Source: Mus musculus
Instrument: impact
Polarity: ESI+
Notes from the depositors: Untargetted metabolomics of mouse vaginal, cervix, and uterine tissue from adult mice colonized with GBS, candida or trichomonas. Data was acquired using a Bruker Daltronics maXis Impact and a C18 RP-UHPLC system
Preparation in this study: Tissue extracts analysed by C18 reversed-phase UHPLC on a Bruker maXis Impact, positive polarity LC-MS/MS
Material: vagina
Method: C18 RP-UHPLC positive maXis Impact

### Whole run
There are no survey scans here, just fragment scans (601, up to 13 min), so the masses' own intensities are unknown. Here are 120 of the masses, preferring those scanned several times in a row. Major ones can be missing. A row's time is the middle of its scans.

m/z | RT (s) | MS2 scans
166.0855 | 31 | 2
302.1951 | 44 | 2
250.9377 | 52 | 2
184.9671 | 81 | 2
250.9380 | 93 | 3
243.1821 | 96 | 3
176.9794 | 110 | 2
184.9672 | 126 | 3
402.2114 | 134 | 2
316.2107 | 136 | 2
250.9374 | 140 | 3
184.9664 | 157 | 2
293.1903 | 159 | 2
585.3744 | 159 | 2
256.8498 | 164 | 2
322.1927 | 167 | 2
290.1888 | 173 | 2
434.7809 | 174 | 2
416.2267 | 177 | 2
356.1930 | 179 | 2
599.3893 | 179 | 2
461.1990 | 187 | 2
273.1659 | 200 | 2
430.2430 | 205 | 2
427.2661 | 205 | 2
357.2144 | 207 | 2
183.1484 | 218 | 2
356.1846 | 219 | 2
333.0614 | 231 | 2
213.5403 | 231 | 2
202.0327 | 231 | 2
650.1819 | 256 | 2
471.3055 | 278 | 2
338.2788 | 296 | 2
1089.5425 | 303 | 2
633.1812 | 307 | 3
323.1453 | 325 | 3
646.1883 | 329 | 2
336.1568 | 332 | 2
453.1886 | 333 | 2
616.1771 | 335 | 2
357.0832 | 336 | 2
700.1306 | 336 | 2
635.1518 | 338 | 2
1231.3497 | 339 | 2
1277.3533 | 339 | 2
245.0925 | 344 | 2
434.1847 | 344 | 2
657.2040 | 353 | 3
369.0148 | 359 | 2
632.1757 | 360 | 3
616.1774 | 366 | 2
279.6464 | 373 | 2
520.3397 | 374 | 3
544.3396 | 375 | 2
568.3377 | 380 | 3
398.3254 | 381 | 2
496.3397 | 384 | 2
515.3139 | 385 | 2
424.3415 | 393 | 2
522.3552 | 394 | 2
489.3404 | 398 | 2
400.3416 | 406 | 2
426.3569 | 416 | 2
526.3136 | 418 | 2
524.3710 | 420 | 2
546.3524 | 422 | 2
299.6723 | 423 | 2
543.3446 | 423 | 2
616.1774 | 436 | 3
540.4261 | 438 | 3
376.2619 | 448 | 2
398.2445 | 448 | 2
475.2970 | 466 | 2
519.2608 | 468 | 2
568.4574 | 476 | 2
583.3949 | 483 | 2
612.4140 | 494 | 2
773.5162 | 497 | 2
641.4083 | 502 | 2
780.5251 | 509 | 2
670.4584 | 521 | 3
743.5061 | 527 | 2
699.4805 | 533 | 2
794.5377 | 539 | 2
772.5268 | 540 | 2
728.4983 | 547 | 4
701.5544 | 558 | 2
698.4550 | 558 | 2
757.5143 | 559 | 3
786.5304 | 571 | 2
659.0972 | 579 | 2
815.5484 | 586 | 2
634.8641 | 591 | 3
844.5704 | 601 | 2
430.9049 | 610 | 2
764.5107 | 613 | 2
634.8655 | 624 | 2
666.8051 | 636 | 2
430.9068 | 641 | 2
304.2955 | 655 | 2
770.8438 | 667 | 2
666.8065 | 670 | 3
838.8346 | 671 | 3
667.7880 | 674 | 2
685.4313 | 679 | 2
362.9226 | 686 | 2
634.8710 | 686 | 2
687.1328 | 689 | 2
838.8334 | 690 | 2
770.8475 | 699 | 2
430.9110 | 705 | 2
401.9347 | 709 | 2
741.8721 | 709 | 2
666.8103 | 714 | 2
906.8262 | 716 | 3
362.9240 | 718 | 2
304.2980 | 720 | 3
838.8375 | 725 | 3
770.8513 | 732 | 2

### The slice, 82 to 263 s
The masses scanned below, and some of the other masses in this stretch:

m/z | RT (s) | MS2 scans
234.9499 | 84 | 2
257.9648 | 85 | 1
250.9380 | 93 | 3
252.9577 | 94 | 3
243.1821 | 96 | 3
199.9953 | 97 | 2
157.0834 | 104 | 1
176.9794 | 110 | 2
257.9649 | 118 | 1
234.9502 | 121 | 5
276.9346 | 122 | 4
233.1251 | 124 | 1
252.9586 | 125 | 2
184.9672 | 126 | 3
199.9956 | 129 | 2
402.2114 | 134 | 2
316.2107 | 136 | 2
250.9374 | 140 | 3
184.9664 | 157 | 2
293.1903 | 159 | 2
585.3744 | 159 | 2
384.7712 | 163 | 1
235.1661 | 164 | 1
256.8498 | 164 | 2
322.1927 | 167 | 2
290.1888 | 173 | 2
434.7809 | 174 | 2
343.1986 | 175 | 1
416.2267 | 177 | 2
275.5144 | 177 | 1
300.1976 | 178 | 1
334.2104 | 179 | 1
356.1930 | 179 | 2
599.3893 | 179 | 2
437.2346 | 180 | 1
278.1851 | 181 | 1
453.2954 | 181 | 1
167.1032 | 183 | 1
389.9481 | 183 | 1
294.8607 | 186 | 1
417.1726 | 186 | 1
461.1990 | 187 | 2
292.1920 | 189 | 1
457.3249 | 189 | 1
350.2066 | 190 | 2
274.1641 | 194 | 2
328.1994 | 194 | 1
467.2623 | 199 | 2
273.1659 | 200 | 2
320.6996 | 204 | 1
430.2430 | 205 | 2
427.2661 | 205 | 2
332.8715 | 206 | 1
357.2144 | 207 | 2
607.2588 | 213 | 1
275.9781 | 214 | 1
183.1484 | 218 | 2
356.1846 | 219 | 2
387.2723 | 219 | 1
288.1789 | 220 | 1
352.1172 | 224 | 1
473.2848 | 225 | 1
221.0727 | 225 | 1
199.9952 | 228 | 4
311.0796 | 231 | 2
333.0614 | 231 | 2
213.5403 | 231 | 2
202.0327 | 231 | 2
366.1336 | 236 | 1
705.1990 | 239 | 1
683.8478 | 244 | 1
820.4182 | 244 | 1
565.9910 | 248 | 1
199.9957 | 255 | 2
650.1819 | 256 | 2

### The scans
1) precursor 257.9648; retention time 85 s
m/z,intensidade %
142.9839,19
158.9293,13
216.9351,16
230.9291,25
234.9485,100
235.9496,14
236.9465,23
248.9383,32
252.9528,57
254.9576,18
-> Likely inorganic or metal-containing ion.

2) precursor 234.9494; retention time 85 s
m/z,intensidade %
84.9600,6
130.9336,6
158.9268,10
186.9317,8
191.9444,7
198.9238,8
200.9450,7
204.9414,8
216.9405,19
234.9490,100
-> Likely inorganic or metal-containing ion. This scan alone may not settle the call.

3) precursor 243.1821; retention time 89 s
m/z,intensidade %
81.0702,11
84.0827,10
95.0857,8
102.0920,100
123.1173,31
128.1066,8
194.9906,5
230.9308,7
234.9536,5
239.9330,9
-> Low-mass fragments fit 123.1173 C9H15+, 102.0920 C5H12NO+, 95.0857 C7H11+, 81.0702 C6H9+. Formula: undetermined. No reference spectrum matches.

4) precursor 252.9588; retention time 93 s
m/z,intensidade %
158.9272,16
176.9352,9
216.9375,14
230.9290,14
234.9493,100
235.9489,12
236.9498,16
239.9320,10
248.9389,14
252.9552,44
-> Likely inorganic or metal-containing ion.

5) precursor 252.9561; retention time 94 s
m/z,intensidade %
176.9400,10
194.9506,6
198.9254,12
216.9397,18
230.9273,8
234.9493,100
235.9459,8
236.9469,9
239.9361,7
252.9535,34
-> Likely inorganic or metal-containing ion.

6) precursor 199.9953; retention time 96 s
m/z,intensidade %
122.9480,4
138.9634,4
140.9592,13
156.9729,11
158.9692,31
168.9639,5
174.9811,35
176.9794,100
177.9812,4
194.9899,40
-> Likely inorganic or metal-containing ion.

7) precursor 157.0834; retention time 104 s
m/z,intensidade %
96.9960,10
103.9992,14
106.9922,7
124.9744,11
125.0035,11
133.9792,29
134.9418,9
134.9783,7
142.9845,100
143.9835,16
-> Best ion formula, uncertain: C6H14NaO3+. The call may need more than this one scan. Much of the strong signal is not assigned to this ion.

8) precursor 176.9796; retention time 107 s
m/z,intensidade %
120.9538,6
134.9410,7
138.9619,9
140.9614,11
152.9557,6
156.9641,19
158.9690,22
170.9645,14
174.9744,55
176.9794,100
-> Likely inorganic or metal-containing ion.

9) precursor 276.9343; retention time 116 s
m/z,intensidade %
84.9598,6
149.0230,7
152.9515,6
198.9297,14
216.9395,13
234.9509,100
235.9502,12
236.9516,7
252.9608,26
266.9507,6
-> Likely inorganic or metal-containing ion.

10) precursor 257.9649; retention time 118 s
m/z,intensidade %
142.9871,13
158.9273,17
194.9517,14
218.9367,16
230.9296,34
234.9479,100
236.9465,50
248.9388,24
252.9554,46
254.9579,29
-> Likely inorganic or metal-containing ion.

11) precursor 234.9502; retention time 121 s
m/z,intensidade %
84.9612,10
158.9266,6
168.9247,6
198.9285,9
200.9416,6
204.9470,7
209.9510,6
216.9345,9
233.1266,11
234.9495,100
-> Likely inorganic or metal-containing ion. This scan alone may not settle the call.

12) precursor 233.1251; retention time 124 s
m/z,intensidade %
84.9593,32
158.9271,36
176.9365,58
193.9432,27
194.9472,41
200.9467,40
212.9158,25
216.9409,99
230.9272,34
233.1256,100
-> Best ion formula, uncertain: C11H18N2NaO2+. This ion alone may not settle the call. Much of the strong signal is not assigned to this ion.

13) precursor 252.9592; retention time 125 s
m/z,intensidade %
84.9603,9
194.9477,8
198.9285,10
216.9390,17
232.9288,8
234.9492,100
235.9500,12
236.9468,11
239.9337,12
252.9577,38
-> Likely inorganic or metal-containing ion.

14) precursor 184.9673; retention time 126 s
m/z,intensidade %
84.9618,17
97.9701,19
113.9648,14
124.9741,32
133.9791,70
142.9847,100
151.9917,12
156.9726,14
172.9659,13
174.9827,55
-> Likely inorganic or metal-containing ion.

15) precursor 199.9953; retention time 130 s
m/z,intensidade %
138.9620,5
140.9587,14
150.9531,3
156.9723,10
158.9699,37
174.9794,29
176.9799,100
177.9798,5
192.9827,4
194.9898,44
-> Likely inorganic or metal-containing ion.

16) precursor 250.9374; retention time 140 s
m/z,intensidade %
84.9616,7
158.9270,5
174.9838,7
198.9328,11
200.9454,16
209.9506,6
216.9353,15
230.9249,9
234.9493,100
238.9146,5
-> Likely inorganic or metal-containing ion.

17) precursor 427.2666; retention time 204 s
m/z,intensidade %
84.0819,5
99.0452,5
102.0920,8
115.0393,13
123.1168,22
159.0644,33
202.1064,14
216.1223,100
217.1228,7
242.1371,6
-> Low-mass fragments fit 123.1168 C9H15+, 115.0393 C5H7O3+, 102.0920 C5H12NO+, 99.0452 C5H7O2+, 84.0819 C5H10N+. Formula: undetermined. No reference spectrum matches.

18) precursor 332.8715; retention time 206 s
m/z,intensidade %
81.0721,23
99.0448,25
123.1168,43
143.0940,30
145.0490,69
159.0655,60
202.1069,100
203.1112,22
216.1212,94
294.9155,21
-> Low-mass fragments fit 123.1168 C9H15+, 99.0448 C5H7O2+. Formula: undetermined. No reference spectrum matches.

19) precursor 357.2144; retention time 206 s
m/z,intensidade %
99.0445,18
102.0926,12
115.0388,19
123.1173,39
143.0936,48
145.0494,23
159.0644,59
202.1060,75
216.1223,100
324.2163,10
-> Reads as magnesium adduct ion (MgC17H34N2O2Cl+).

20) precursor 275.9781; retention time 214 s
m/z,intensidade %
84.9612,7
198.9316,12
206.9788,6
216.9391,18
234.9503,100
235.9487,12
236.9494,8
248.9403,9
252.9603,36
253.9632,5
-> Likely inorganic or metal-containing ion.

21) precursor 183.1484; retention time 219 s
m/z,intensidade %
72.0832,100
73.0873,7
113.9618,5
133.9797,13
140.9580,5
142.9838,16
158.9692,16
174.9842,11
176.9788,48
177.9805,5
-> Best ion formula, uncertain: C10H19N2O+. Much of the strong signal is not assigned to this ion.

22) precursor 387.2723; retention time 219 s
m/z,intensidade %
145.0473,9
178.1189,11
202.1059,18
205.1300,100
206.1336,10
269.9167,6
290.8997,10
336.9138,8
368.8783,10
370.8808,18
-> Best ion formula, uncertain: C20H36N4NaO2+. This scan alone may not settle the call.
Peak formulas, by exact mass:
  m/z 205.1300 C10H18N2NaO+ (C10H18N2O lost)
  m/z 145.0473 C5H6N4Na+

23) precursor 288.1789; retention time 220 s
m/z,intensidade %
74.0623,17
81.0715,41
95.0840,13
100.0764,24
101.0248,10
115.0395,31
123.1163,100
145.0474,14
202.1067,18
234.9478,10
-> Best ion formula, uncertain: C14H26NO5+. The call may need more than this one scan.
Peak formulas, by exact mass:
  m/z 202.1067 C9H16NO4+ (C5H10O lost)
  m/z 123.1163 C9H15+ (C5H11NO5 lost)
  m/z 115.0395 C5H7O3+ (C9H19NO2 lost)

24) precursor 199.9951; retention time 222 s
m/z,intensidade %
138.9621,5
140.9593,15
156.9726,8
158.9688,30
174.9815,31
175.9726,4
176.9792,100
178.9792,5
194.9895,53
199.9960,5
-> Likely inorganic or metal-containing ion.

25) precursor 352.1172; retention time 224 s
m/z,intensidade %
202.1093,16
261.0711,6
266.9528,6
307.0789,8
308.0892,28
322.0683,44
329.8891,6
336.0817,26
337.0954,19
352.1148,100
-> Best ion formula, uncertain: C20H18NO5+.
Peak formulas, by exact mass:
  m/z 352.1148 precursor
  m/z 322.0683 C18H12NO5+ (C2H6 lost)
  m/z 308.0892 C18H14NO4+ (C2H4O lost)

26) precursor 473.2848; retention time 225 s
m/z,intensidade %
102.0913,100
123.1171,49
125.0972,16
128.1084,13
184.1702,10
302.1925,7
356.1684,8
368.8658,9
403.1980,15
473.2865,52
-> Best ion formula, uncertain: C23H41N2O8+.
Peak formulas, by exact mass:
  m/z 473.2865 precursor
  m/z 356.1684 C17H26NO7+ (C6H15NO lost)
  m/z 184.1702 C11H22NO+
  m/z 125.0972 C8H13O+
  m/z 123.1171 C9H15+
  m/z 102.0913 C5H12NO+

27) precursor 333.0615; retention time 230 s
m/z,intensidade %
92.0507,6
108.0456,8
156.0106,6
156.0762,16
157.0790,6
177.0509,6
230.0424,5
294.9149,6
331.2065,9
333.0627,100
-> Ion C12H14N4NaO4S+, likely [M+Na]+ of C12H14N4O4S; structure open.
Ranked candidates for C12H14N4O4S [M+Na]+:
  Sulfadoxine, COc1ncnc(NS(=O)(=O)c2ccc(N)cc2)c1OC, p=23%
  Sulfadimethoxine, COc1cc(NS(=O)(=O)c2ccc(N)cc2)nc(OC)n1, p=11%
  something else, p=66%
Peak formulas, by exact mass:
  m/z 333.0627 precursor
  m/z 230.0424 C10H9NNaO4+ (C2H5N3S lost)
  m/z 156.0762 C6H10N3O2+ (C6H4NNaO2S lost)
  m/z 156.0106 C6H6NO2S+ (C6H8N3NaO2 lost)
  m/z 108.0456 C6H6NO+
  m/z 92.0507 C6H6N+

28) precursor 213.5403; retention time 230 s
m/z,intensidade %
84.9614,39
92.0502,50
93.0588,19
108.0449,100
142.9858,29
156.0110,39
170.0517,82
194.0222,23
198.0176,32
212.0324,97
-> Formula: undetermined. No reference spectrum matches.

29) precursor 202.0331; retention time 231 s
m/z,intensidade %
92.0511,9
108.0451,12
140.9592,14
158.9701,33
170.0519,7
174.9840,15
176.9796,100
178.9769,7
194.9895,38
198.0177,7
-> Likely inorganic or metal-containing ion.

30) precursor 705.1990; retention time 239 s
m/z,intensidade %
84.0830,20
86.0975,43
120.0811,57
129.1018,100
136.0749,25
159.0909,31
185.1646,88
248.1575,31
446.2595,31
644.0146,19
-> Low-mass fragments fit 120.0811 C8H10N+, 86.0975 C5H12N+. Often a marker: 120.0811 (phenylalanine immonium), 86.0975 (leucine or isoleucine immonium); isomers are possible. Formula: undetermined. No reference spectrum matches.

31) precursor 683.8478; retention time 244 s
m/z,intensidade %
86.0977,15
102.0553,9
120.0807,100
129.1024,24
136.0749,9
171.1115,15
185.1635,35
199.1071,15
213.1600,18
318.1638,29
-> Low-mass fragments fit 120.0807 C8H10N+, 102.0553 C4H8NO2+, 86.0977 C5H12N+. Often a marker: 120.0807 (phenylalanine immonium), 86.0977 (leucine or isoleucine immonium); isomers are possible. Formula: undetermined. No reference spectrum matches.

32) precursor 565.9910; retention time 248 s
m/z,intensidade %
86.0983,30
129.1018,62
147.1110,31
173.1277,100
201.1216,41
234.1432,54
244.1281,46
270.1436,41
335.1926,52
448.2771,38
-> Formula: undetermined. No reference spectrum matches.

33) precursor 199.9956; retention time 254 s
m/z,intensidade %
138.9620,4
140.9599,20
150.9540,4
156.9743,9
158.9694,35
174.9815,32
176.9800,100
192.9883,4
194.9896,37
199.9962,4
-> Likely inorganic or metal-containing ion.

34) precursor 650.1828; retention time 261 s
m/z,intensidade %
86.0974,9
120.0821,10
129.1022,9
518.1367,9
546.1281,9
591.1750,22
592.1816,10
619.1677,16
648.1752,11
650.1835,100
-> Low-mass fragments fit 120.0821 C8H10N+, 86.0974 C5H12N+. Often a marker: 120.0821 (phenylalanine immonium), 86.0974 (leucine or isoleucine immonium); isomers are possible. Formula: undetermined. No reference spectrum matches.

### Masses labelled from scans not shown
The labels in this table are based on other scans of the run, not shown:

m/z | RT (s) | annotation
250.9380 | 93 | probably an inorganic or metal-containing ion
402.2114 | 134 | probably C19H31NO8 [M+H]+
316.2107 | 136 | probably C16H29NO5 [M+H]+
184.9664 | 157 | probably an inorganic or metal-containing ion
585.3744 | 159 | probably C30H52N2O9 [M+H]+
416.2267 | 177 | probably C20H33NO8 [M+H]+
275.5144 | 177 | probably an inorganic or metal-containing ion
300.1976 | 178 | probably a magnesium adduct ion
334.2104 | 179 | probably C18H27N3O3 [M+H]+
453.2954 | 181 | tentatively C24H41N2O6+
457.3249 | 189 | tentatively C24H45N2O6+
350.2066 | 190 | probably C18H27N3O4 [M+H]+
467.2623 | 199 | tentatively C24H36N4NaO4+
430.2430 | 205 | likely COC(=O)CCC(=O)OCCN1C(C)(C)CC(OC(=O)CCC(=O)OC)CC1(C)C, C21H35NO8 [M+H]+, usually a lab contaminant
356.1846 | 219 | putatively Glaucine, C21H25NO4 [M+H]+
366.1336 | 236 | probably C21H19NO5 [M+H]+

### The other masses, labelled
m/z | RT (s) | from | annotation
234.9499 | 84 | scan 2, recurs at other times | probably an inorganic or metal-containing ion (perhaps background, or a peak's tail)
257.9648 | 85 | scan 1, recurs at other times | probably an inorganic or metal-containing ion (perhaps background, or a peak's tail)
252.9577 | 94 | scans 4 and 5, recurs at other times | probably an inorganic or metal-containing ion (perhaps background, or a peak's tail)
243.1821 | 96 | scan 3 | no label
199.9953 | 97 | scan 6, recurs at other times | probably an inorganic or metal-containing ion (perhaps background, or a peak's tail)
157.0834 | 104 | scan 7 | tentatively C6H14NaO3+ (the spectrum may be mixed)
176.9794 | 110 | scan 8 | probably an inorganic or metal-containing ion
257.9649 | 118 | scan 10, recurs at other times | probably an inorganic or metal-containing ion (perhaps background, or a peak's tail)
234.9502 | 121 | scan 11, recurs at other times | probably an inorganic or metal-containing ion (perhaps background, or a peak's tail)
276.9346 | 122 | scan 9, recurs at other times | probably an inorganic or metal-containing ion (perhaps background, or a peak's tail)
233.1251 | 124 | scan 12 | tentatively C11H18N2NaO2+ (the spectrum may be mixed)
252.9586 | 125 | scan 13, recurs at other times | probably an inorganic or metal-containing ion (perhaps background, or a peak's tail)
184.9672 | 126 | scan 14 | probably an inorganic or metal-containing ion
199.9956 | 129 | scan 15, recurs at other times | probably an inorganic or metal-containing ion (perhaps background, or a peak's tail)
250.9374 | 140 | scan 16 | probably an inorganic or metal-containing ion
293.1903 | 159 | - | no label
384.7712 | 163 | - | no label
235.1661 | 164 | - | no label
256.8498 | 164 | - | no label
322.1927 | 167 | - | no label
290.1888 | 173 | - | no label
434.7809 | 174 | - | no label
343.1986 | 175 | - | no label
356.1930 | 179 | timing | probably [M+Na]+ of the molecule that gives 334.2104 (C18H27N3O3)
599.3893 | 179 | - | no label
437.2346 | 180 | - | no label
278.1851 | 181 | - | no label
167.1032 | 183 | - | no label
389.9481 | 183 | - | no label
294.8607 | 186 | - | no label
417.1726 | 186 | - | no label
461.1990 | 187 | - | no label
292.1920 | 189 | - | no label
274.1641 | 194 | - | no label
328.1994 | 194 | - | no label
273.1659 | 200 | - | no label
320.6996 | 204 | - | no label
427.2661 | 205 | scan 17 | no label
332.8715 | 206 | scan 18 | no label
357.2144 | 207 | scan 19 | probably a magnesium adduct ion
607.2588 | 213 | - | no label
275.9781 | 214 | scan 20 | probably an inorganic or metal-containing ion
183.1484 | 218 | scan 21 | tentatively C10H19N2O+ (the spectrum may be mixed)
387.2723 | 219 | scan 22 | tentatively C20H36N4NaO2+
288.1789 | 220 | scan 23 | tentatively C14H26NO5+
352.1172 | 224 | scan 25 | tentatively C20H18NO5+
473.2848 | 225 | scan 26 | tentatively C23H41N2O8+
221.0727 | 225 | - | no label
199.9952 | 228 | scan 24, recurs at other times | probably an inorganic or metal-containing ion (perhaps background, or a peak's tail)
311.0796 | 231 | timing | probably [M+H]+ of the molecule that gives 333.0614 (C12H14N4O4S)
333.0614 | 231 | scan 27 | probably C12H14N4O4S [M+Na]+
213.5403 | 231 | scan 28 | no label
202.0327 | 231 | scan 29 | probably an inorganic or metal-containing ion
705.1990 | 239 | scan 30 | no label
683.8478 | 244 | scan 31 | no label
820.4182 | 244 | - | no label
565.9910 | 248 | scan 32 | no label
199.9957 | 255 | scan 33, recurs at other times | probably an inorganic or metal-containing ion (perhaps background, or a peak's tail)
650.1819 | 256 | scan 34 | no label

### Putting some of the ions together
- At 179 s, 2 masses probably come from one molecule, C18H27N3O3: 334.2104 [M+H]+ and 356.1930 [M+Na]+.
- At 231 s, 2 masses probably come from one molecule, C12H14N4O4S: 333.0614 [M+Na]+ and 311.0796 [M+H]+.